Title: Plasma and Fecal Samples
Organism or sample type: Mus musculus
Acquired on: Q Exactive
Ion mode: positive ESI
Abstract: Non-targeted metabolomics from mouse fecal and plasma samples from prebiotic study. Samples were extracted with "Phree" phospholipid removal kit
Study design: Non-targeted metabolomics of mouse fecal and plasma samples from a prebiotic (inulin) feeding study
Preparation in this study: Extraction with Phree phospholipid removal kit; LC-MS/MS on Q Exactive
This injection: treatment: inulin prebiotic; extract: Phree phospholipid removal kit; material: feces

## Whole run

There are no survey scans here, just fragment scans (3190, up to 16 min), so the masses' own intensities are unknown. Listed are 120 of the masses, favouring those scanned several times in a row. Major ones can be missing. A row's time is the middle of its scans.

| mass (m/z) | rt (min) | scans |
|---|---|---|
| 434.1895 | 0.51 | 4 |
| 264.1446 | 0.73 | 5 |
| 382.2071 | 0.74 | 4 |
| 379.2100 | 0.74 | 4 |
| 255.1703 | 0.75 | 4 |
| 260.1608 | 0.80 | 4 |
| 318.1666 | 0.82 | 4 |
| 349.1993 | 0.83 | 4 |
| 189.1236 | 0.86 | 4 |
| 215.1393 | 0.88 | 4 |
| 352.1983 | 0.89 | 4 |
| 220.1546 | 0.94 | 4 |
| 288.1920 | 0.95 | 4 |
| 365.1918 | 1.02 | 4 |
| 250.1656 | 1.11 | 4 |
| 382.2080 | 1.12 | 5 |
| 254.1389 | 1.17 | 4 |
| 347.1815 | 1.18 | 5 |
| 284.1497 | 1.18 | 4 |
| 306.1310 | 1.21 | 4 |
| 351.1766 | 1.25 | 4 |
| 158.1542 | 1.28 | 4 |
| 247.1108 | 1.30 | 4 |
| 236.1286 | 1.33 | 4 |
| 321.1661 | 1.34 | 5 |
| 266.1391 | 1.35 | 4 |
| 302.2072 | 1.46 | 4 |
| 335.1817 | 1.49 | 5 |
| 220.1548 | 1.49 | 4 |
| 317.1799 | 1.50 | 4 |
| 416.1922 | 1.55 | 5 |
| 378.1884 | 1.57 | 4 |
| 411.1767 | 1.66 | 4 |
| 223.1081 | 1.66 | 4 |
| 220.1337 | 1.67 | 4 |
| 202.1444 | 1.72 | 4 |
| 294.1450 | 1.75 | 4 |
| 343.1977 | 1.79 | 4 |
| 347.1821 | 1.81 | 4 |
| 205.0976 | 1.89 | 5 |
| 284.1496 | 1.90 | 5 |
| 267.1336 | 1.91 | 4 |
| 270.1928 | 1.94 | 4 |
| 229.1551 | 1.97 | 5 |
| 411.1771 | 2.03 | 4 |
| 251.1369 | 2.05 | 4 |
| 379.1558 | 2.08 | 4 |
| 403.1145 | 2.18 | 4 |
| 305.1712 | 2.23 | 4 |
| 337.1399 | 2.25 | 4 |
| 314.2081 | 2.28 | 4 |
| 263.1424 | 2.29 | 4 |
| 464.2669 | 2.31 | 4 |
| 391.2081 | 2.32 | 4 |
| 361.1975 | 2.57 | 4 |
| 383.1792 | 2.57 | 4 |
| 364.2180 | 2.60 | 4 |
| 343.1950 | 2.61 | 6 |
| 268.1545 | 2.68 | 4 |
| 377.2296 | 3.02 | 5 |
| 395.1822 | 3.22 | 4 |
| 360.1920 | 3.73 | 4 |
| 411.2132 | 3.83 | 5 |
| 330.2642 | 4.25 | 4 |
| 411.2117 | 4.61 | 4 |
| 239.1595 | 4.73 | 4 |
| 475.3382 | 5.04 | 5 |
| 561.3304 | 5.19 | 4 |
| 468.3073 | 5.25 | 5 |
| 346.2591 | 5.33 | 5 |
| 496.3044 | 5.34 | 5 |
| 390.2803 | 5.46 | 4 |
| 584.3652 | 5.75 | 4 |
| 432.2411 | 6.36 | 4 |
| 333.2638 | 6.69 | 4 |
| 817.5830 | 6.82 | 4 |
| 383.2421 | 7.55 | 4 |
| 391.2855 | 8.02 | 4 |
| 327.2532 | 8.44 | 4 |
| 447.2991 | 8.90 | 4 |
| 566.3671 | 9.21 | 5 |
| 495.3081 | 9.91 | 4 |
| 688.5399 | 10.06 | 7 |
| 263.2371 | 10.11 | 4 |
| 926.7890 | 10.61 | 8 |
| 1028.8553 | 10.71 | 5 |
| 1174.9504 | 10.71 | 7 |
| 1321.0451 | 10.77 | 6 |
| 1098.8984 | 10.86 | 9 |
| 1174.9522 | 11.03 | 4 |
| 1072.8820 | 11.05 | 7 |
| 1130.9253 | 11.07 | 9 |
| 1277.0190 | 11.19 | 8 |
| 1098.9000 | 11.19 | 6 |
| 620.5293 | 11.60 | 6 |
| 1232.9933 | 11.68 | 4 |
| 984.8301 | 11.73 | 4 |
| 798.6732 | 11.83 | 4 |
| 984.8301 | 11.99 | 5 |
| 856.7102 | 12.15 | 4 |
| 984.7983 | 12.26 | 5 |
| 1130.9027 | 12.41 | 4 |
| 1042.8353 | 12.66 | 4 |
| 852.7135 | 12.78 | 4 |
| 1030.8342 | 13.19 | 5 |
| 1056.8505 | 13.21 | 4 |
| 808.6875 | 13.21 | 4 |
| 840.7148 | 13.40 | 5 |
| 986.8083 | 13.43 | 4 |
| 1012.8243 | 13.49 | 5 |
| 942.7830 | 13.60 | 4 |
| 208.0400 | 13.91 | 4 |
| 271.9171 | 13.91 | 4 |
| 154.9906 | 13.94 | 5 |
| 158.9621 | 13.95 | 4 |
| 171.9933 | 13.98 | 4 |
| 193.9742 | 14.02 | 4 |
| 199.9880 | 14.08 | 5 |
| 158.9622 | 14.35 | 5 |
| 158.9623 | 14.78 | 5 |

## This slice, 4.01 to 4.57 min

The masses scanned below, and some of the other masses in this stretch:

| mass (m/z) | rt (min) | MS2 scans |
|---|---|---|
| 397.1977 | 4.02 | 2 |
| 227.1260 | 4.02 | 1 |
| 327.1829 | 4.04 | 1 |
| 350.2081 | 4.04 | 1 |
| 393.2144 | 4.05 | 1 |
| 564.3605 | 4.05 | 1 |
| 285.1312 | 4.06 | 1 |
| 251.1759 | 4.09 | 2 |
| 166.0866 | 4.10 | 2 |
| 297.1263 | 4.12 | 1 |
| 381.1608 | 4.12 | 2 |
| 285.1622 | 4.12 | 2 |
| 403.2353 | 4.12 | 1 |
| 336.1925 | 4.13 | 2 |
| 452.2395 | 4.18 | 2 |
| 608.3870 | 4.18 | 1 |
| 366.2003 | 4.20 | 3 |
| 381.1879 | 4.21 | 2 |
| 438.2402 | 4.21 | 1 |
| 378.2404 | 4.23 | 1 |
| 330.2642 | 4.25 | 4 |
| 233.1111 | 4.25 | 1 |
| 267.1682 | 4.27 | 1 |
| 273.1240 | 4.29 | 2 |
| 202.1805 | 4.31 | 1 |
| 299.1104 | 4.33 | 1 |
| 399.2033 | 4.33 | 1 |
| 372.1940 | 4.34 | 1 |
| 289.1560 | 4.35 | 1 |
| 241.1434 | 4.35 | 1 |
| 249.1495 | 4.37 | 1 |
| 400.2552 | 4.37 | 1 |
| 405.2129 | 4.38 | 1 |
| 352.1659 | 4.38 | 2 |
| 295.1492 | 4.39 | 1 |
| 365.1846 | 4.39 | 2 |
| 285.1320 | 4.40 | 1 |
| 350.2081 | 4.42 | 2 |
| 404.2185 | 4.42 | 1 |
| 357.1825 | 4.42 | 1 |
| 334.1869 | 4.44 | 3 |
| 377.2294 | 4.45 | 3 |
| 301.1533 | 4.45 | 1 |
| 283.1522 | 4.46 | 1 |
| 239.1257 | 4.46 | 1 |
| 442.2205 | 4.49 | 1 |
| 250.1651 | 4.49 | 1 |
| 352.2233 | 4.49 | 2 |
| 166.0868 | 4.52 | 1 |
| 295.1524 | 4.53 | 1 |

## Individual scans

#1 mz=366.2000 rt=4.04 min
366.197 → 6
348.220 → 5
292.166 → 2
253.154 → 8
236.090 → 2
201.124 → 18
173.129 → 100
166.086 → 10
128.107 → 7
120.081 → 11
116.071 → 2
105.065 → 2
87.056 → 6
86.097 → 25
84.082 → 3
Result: Likely formula C18H27N3O5 ([M+H]+, ion C18H28N3O5+). Likely class: Polypeptides.
Fragment ions:
  m/z 86.097 C5H12N+
  m/z 87.056 C3H7N2O+
  m/z 120.081 C8H10N+
  m/z 128.107 C7H14NO+
  m/z 166.086 C9H12NO2+
  m/z 173.129 C8H17N2O2+
  m/z 201.124 C9H17N2O3+
  m/z 253.154 C13H21N2O3+
Candidates for C18H27N3O5 [M+H]+, with the chance of each:
  0.23 Ser-Ile-Phe, CCC(C)C(NC(=O)C(N)CO)C(=O)NC(Cc1ccccc1)C(=O)O
  0.13 Ser-Leu-Phe, CC(C)CC(NC(=O)C(N)CO)C(=O)NC(Cc1ccccc1)C(=O)O
  0.64 something else

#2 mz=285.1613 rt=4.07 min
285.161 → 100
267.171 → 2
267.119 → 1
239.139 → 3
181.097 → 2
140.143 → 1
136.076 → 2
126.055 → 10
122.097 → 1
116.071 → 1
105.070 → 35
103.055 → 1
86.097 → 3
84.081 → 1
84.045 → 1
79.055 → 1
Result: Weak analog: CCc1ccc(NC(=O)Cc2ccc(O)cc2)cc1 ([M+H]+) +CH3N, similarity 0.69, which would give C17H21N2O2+. Small ions: 126.055 C6H8NO2+, 105.070 C8H9+, 86.097 C5H12N+.

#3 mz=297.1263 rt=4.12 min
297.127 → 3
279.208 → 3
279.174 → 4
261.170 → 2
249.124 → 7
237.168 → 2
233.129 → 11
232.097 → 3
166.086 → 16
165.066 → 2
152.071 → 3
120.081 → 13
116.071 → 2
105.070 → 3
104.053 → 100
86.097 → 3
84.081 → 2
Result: [M+H]+ of C14H20N2O3S; probably H-Met-Phe-OH, CSCCC(N)C(=O)NC(Cc1ccccc1)C(=O)O or a near isomer. Likely class: Carboxylic acids and derivatives.
Fragment ions:
  m/z 104.053 C4H10NS+
  m/z 120.081 C8H10N+
  m/z 166.086 C9H12NO2+
  m/z 233.129 C13H17N2O2+
  m/z 249.124 C13H17N2O3+
  m/z 297.127 C14H21N2O3S+ precursor
Candidates for C14H20N2O3S [M+H]+, with the chance of each:
  0.43 H-Met-Phe-OH, CSCCC(N)C(=O)NC(Cc1ccccc1)C(=O)O
  0.57 something else

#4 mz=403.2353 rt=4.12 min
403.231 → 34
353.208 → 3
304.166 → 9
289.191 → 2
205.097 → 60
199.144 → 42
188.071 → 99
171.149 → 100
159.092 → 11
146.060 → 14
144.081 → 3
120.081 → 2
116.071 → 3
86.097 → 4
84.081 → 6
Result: Likely formula C21H30N4O4 ([M+H]+, ion C21H31N4O4+).
Fragment ions:
  m/z 84.081 C5H10N+
  m/z 86.097 C5H12N+
  m/z 146.060 C9H8NO+
  m/z 159.092 C10H11N2+
  m/z 171.149 C9H19N2O+
  m/z 188.071 C11H10NO2+
  m/z 199.144 C10H19N2O2+
  m/z 205.097 C11H13N2O2+
  m/z 304.166 C16H22N3O3+
  m/z 403.231 C21H31N4O4+ precursor

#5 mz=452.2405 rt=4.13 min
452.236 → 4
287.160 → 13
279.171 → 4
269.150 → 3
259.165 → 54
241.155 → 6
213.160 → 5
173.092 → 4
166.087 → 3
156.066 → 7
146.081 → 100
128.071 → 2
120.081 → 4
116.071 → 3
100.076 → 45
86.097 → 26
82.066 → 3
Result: Likely formula C22H33N3O7 ([M+H]+, ion C22H34N3O7+). Likely class: Carboxylic acids and derivatives.
Fragment ions:
  m/z 86.097 C5H12N+
  m/z 100.076 C5H10NO+
  m/z 146.081 C6H12NO3+
  m/z 156.066 C7H10NO3+
  m/z 213.160 C11H21N2O2+
  m/z 241.155 C12H21N2O3+
  m/z 259.165 C12H23N2O4+
  m/z 287.160 C13H23N2O5+
  m/z 452.236 C22H34N3O7+ precursor

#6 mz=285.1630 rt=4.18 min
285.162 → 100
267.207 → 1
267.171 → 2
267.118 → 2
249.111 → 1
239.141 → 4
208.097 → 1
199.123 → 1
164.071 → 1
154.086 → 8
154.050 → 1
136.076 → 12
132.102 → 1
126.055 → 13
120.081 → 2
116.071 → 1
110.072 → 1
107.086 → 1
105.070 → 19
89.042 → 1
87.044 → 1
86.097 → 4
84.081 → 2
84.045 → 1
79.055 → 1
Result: Candidate ion formulas, none certain: C14H25N2O2S+ 0.43. Small ions: 132.102 C6H14NO2+, 126.055 C6H8NO2+, 120.081 C8H10N+, 105.070 C8H9+, 86.097 C5H12N+, 84.081 C5H10N+, 84.045 C4H6NO+, 79.055 C6H7+. Often a marker: 86.097 (leucine or isoleucine immonium); isomers are possible.

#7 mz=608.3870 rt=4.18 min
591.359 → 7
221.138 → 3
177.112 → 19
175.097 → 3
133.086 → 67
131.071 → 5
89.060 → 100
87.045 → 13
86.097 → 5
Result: Ion formula C26H58NO14+; adduct and structure open. Likely class: Organooxygen compounds.
Fragment ions:
  m/z 87.045 C4H7O2+
  m/z 89.060 C4H9O2+
  m/z 131.071 C6H11O3+
  m/z 133.086 C6H13O3+
  m/z 177.112 C8H17O4+
  m/z 591.359 C26H55O14+

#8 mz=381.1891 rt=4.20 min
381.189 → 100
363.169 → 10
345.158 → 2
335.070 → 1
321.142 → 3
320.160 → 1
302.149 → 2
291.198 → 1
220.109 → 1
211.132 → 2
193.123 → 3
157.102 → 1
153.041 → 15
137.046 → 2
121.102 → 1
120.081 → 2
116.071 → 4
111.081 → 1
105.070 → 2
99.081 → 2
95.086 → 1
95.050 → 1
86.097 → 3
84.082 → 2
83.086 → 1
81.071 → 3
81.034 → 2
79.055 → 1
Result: Small ions: 157.102 C12H13+, 121.102 C9H13+, 120.081 C8H10N+, 116.071 C5H10NO2+, 111.081 C7H11O+, 105.070 C8H9+, 99.081 C6H11O+, 95.086 C7H11+, 95.050 C6H7O+, 86.097 C5H12N+, 84.082 C5H10N+, 83.086 C6H11+, 81.071 C6H9+, 81.034 C5H5O+, 79.055 C6H7+. Often a marker: 120.081 (phenylalanine immonium), 86.097 (leucine or isoleucine immonium); isomers are possible.

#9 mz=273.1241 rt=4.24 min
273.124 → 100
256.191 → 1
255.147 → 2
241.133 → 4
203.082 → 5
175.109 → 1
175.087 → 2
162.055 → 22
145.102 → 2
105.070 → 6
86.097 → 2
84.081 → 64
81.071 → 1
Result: Best ion formula, uncertain: C15H17N2O3+.
Fragment ions:
  m/z 84.081 C5H10N+
  m/z 105.070 C8H9+
  m/z 162.055 C9H8NO2+
  m/z 203.082 C11H11N2O2+
  m/z 273.124 C15H17N2O3+ precursor
Candidates for C15H16N2O3 [M+H]+, with the chance of each:
  0.07 N-(2-oxochromen-6-yl)piperidine-2-carboxamide, O=C(Nc1ccc2oc(=O)ccc2c1)C1CCCCN1
  0.04 1-oxo-2-[(3S)-2-oxoazepan-3-yl]-3H-isoindole-4-carbaldehyde, O=Cc1cccc2c1CN(C1CCCCNC1=O)C2=O
  0.03 4-methyl-2-[(3S)-2-oxoazepan-3-yl]isoindole-1,3-dione, Cc1cccc2c1C(=O)N(C1CCCCNC1=O)C2=O
  0.86 something else

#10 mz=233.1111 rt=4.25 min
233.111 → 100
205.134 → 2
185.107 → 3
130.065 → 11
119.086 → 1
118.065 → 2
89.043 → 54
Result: Best ion formula, uncertain: C13H17N2S+.
Fragment ions:
  m/z 89.043 C4H9S+
  m/z 118.065 C8H8N+
  m/z 130.065 C9H8N+
  m/z 185.107 C12H13N2+
  m/z 233.111 C13H17N2S+ precursor
Candidates for C13H18N2OS [M+H-H2O]+, with the chance of each:
  0.15 3-(4-aminophenyl)-N-(3-methylsulfanylpropyl)prop-2-enamide, CSCCCNC(=O)C=Cc1ccc(N)cc1
  0.08 CSCCCNC(=O)C1Cc2ccccc2N1
  0.77 something else

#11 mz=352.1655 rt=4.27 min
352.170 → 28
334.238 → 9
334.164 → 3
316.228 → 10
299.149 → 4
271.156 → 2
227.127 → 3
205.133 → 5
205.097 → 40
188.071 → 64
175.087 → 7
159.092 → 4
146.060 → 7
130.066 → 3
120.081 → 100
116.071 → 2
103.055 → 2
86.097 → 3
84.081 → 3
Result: H-phe-trp-oh, C20H21N3O3, [M+H]+, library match (level 2). SMILES O=C(O)C(Cc1c[nH]c2ccccc12)NC(=O)C(N)Cc1ccccc1. Compound class: Organic acids and derivatives / Carboxylic acids and derivatives.
Fragment ions:
  m/z 103.055 C8H7+
  m/z 120.081 C8H10N+ phenylalanine immonium
  m/z 130.066 C9H8N+ indolylmethyl (quinolinium)
  m/z 146.060 C9H8NO+
  m/z 159.092 C10H11N2+ tryptophan immonium
  m/z 175.087 C10H11N2O+
  m/z 188.071 C11H10NO2+
  m/z 205.097 C11H13N2O2+
  m/z 352.170 C20H22N3O3+ precursor

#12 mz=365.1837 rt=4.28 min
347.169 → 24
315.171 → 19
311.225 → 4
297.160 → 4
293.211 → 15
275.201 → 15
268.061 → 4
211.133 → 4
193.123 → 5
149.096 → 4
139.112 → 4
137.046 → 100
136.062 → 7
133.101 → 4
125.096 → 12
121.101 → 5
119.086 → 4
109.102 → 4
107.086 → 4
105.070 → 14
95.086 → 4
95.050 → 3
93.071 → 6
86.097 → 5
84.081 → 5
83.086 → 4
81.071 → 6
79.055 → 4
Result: Small ions: 137.046 C5H5N4O+, 125.096 C8H13O+, 121.101 C9H13+, 105.070 C8H9+, 93.071 C7H9+, 84.081 C5H10N+, 81.071 C6H9+.

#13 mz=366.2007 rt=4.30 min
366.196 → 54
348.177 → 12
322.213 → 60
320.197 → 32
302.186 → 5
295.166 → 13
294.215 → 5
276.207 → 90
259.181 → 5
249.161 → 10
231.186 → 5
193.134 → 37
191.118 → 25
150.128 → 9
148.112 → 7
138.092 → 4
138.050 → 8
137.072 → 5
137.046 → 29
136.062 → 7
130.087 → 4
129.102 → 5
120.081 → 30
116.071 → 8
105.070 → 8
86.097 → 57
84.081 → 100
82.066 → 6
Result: Candidate ion formulas, none certain: C18H28N3O5+ 0.18. Small ions: 150.128 C10H16N+, 148.112 C10H14N+, 137.046 C5H5N4O+, 120.081 C8H10N+, 116.071 C5H10NO2+, 105.070 C8H9+, 86.097 C5H12N+, 84.081 C5H10N+, 82.066 C5H8N+. Often a marker: 120.081 (phenylalanine immonium), 86.097 (leucine or isoleucine immonium), 84.081 (lysine or pipecolate immonium); isomers are possible.

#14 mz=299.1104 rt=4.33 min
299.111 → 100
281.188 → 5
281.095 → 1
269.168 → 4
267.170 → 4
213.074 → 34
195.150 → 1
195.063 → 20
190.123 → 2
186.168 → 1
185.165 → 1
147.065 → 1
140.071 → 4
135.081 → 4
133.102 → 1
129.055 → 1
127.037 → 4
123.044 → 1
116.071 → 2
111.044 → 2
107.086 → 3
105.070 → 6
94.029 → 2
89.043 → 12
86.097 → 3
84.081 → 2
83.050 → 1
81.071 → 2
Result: Likely formula C12H20O7 ([M+Na]+, ion C12H20NaO7+).
Fragment ions:
  m/z 81.071 C6H9+
  m/z 105.070 C8H9+
  m/z 107.086 C8H11+
  m/z 111.044 C6H7O2+
  m/z 127.037 C4H8NaO3+
  m/z 135.081 C9H11O+
  m/z 195.063 C8H12NaO4+
  m/z 213.074 C8H14NaO5+
  m/z 299.111 C12H20NaO7+ precursor
Candidates for C12H20O7 [M+Na]+, with the chance of each:
  0.24 3R-[3R-(3R-Hydroxybutyryloxy)-butyryloxy)buteric acid, CC(O)CC(=O)OC(C)CC(=O)OC(C)CC(=O)O
  0.76 something else

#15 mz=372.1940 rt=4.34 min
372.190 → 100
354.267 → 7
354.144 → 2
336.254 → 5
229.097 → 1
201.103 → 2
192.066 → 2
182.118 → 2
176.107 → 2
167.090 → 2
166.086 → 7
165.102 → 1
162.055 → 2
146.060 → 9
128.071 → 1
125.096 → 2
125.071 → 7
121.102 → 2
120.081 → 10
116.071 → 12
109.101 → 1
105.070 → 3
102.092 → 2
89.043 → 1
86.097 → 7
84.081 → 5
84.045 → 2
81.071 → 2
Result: Candidate ion formulas, none certain: C17H30N3O4S+ 0.18. Small ions: 125.096 C8H13O+, 125.071 C6H9N2O+, 121.102 C9H13+, 120.081 C8H10N+, 116.071 C5H10NO2+, 109.101 C8H13+, 105.070 C8H9+, 102.092 C5H12NO+, 86.097 C5H12N+, 84.081 C5H10N+, 84.045 C4H6NO+, 81.071 C6H9+. Often a marker: 120.081 (phenylalanine immonium), 86.097 (leucine or isoleucine immonium), 84.081 (lysine or pipecolate immonium); isomers are possible.

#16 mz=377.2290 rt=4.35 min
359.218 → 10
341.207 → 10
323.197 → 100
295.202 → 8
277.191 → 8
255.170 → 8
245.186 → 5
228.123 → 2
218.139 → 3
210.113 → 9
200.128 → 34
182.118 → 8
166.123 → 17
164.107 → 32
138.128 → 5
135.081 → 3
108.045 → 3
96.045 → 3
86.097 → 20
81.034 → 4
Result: Likely formula C17H32N2O7 ([M+H]+, ion C17H33N2O7+).
Fragment ions:
  m/z 81.034 C5H5O+
  m/z 86.097 C5H12N+
  m/z 138.128 C9H16N+
  m/z 164.107 C10H14NO+
  m/z 166.123 C10H16NO+
  m/z 182.118 C10H16NO2+
  m/z 200.128 C10H18NO3+
  m/z 245.186 C12H25N2O3+
  m/z 255.170 C13H23N2O3+
  m/z 277.191 C16H25N2O2+
  m/z 295.202 C16H27N2O3+
  m/z 323.197 C17H27N2O4+
  m/z 341.207 C17H29N2O5+
  m/z 359.218 C17H31N2O6+

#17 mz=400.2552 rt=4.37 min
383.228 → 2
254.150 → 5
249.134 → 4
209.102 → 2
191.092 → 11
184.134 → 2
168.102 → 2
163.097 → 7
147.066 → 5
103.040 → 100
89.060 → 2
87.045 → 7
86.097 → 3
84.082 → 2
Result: Likely formula C17H34O9 ([M+NH4]+, ion C17H38NO9+).
Fragment ions:
  m/z 87.045 C4H7O2+
  m/z 103.040 C4H7O3+
  m/z 147.066 C6H11O4+
  m/z 163.097 C7H15O4+
  m/z 191.092 C8H15O5+

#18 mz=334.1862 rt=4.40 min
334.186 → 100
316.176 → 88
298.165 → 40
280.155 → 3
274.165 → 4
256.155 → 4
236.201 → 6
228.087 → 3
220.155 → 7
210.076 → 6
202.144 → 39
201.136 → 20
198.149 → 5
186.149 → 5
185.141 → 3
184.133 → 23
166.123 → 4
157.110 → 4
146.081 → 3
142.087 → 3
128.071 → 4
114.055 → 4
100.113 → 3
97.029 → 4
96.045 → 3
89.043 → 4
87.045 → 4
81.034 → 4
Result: C15H28NO7+ fits the precursor's mass; [M+H]+ of C15H27NO7. Structure not assigned.
Fragment ions:
  m/z 81.034 C5H5O+
  m/z 87.045 C4H7O2+
  m/z 97.029 C5H5O2+
  m/z 114.055 C5H8NO2+
  m/z 128.071 C6H10NO2+
  m/z 166.123 C10H16NO+
  m/z 184.133 C10H18NO2+
  m/z 186.149 C10H20NO2+
  m/z 198.149 C11H20NO2+
  m/z 202.144 C10H20NO3+
  m/z 220.155 C10H22NO4+
  m/z 256.155 C13H22NO4+
  m/z 274.165 C13H24NO5+
  m/z 298.165 C15H24NO5+
  m/z 316.176 C15H26NO6+
  m/z 334.186 C15H28NO7+ precursor

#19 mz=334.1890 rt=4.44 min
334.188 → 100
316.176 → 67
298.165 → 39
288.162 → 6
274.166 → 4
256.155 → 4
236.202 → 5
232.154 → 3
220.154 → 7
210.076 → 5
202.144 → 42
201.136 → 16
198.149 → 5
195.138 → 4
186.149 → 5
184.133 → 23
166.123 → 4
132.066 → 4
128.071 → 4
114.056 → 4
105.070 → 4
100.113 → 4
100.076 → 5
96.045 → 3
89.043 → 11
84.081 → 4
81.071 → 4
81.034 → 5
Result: Small ions: 132.066 C5H10NO3+, 128.071 C6H10NO2+, 114.056 C5H8NO2+, 105.070 C8H9+, 100.113 C6H14N+, 100.076 C5H10NO+, 96.045 C5H6NO+, 84.081 C5H10N+, 81.071 C6H9+, 81.034 C5H5O+.

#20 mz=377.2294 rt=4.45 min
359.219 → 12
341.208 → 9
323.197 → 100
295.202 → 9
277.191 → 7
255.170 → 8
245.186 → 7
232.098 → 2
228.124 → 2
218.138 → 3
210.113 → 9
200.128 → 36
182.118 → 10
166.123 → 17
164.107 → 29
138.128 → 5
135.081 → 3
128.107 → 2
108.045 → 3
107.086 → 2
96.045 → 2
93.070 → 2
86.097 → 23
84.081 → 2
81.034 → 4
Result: Likely formula C17H32N2O7 ([M+H]+, ion C17H33N2O7+).
Fragment ions:
  m/z 81.034 C5H5O+
  m/z 86.097 C5H12N+
  m/z 138.128 C9H16N+
  m/z 164.107 C10H14NO+
  m/z 166.123 C10H16NO+
  m/z 182.118 C10H16NO2+
  m/z 200.128 C10H18NO3+
  m/z 245.186 C12H25N2O3+
  m/z 255.170 C13H23N2O3+
  m/z 277.191 C16H25N2O2+
  m/z 295.202 C16H27N2O3+
  m/z 323.197 C17H27N2O4+
  m/z 341.208 C17H29N2O5+
  m/z 359.219 C17H31N2O6+

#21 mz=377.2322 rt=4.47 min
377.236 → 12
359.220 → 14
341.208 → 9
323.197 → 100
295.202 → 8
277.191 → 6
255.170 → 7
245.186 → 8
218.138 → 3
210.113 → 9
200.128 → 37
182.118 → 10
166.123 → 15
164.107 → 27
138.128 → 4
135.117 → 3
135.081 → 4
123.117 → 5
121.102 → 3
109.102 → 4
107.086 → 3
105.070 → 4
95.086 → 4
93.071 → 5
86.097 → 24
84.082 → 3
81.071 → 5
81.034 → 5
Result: Small ions: 123.117 C9H15+, 86.097 C5H12N+, 81.071 C6H9+, 81.034 C5H5O+. Often a marker: 86.097 (leucine or isoleucine immonium); isomers are possible.

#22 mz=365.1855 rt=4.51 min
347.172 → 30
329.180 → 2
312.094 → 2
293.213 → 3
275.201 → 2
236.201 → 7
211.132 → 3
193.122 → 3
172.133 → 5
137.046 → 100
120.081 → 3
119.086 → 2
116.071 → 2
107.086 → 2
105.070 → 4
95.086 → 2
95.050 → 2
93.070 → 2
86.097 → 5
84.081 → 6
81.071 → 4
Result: Candidate ion formulas, none certain: C14H29N4O5S+ 0.20. Small ions: 137.046 C5H5N4O+, 84.081 C5H10N+.

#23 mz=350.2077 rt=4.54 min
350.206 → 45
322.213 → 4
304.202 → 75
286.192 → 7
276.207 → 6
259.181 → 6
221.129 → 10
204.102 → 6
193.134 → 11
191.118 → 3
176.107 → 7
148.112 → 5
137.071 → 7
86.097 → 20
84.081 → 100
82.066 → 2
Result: Best ion formula, uncertain: C18H28N3O4+.
Fragment ions:
  m/z 84.081 C5H10N+
  m/z 86.097 C5H12N+
  m/z 137.071 C7H9N2O+
  m/z 148.112 C10H14N+
  m/z 176.107 C11H14NO+
  m/z 193.134 C11H17N2O+
  m/z 204.102 C12H14NO2+
  m/z 221.129 C12H17N2O2+
  m/z 259.181 C16H23N2O+
  m/z 276.207 C16H26N3O+
  m/z 286.192 C17H24N3O+
  m/z 304.202 C17H26N3O2+
  m/z 322.213 C17H28N3O3+
  m/z 350.206 C18H28N3O4+ precursor

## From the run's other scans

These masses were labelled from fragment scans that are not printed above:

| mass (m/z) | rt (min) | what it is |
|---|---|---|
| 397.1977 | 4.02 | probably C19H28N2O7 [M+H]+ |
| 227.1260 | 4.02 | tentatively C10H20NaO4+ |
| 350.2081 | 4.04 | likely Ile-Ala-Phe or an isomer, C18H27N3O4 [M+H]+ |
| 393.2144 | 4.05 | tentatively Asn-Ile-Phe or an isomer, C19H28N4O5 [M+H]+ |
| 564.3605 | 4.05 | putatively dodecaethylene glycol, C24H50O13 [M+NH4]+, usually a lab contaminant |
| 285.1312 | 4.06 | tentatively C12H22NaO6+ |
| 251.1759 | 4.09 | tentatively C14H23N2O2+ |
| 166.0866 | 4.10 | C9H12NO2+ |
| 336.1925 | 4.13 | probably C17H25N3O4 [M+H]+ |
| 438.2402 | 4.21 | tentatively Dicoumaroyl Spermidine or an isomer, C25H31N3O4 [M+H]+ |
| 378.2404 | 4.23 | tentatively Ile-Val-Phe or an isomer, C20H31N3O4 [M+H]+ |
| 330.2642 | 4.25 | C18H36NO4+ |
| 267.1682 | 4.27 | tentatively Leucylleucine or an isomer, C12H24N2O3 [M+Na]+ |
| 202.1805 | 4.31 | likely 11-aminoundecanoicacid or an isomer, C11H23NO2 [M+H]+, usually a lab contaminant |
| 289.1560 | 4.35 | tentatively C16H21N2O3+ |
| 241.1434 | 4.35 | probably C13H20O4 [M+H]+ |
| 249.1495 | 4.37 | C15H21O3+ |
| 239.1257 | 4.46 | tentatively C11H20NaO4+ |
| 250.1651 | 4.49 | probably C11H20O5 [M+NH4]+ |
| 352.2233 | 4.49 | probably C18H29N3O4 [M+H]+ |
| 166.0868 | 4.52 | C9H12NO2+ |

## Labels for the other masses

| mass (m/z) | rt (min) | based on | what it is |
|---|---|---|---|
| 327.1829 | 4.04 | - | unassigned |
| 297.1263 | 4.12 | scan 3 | likely H-Met-Phe-OH or an isomer, C14H20N2O3S [M+H]+ |
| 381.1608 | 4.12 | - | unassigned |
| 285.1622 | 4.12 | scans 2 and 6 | unassigned |
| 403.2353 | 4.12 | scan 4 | probably C21H30N4O4 [M+H]+ |
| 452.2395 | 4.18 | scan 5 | probably C22H33N3O7 [M+H]+ |
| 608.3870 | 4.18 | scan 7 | C26H58NO14+ |
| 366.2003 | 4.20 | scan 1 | probably C18H27N3O5 [M+H]+ |
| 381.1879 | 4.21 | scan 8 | unassigned |
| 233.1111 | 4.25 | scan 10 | tentatively C13H17N2S+ |
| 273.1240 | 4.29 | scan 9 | tentatively C15H17N2O3+ |
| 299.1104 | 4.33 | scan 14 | probably C12H20O7 [M+Na]+ |
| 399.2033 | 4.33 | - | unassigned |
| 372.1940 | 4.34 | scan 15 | unassigned |
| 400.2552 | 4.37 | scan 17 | probably C17H34O9 [M+NH4]+ |
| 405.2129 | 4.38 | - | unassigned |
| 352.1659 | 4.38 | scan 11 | putatively H-phe-trp-oh, C20H21N3O3 [M+H]+ |
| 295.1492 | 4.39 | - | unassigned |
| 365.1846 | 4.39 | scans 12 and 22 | unassigned |
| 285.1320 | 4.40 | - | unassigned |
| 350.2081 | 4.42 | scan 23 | tentatively C18H28N3O4+ |
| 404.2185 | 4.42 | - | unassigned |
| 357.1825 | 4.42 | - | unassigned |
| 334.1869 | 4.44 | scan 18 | probably C15H27NO7 [M+H]+ |
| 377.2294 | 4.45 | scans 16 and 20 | probably C17H32N2O7 [M+H]+ |
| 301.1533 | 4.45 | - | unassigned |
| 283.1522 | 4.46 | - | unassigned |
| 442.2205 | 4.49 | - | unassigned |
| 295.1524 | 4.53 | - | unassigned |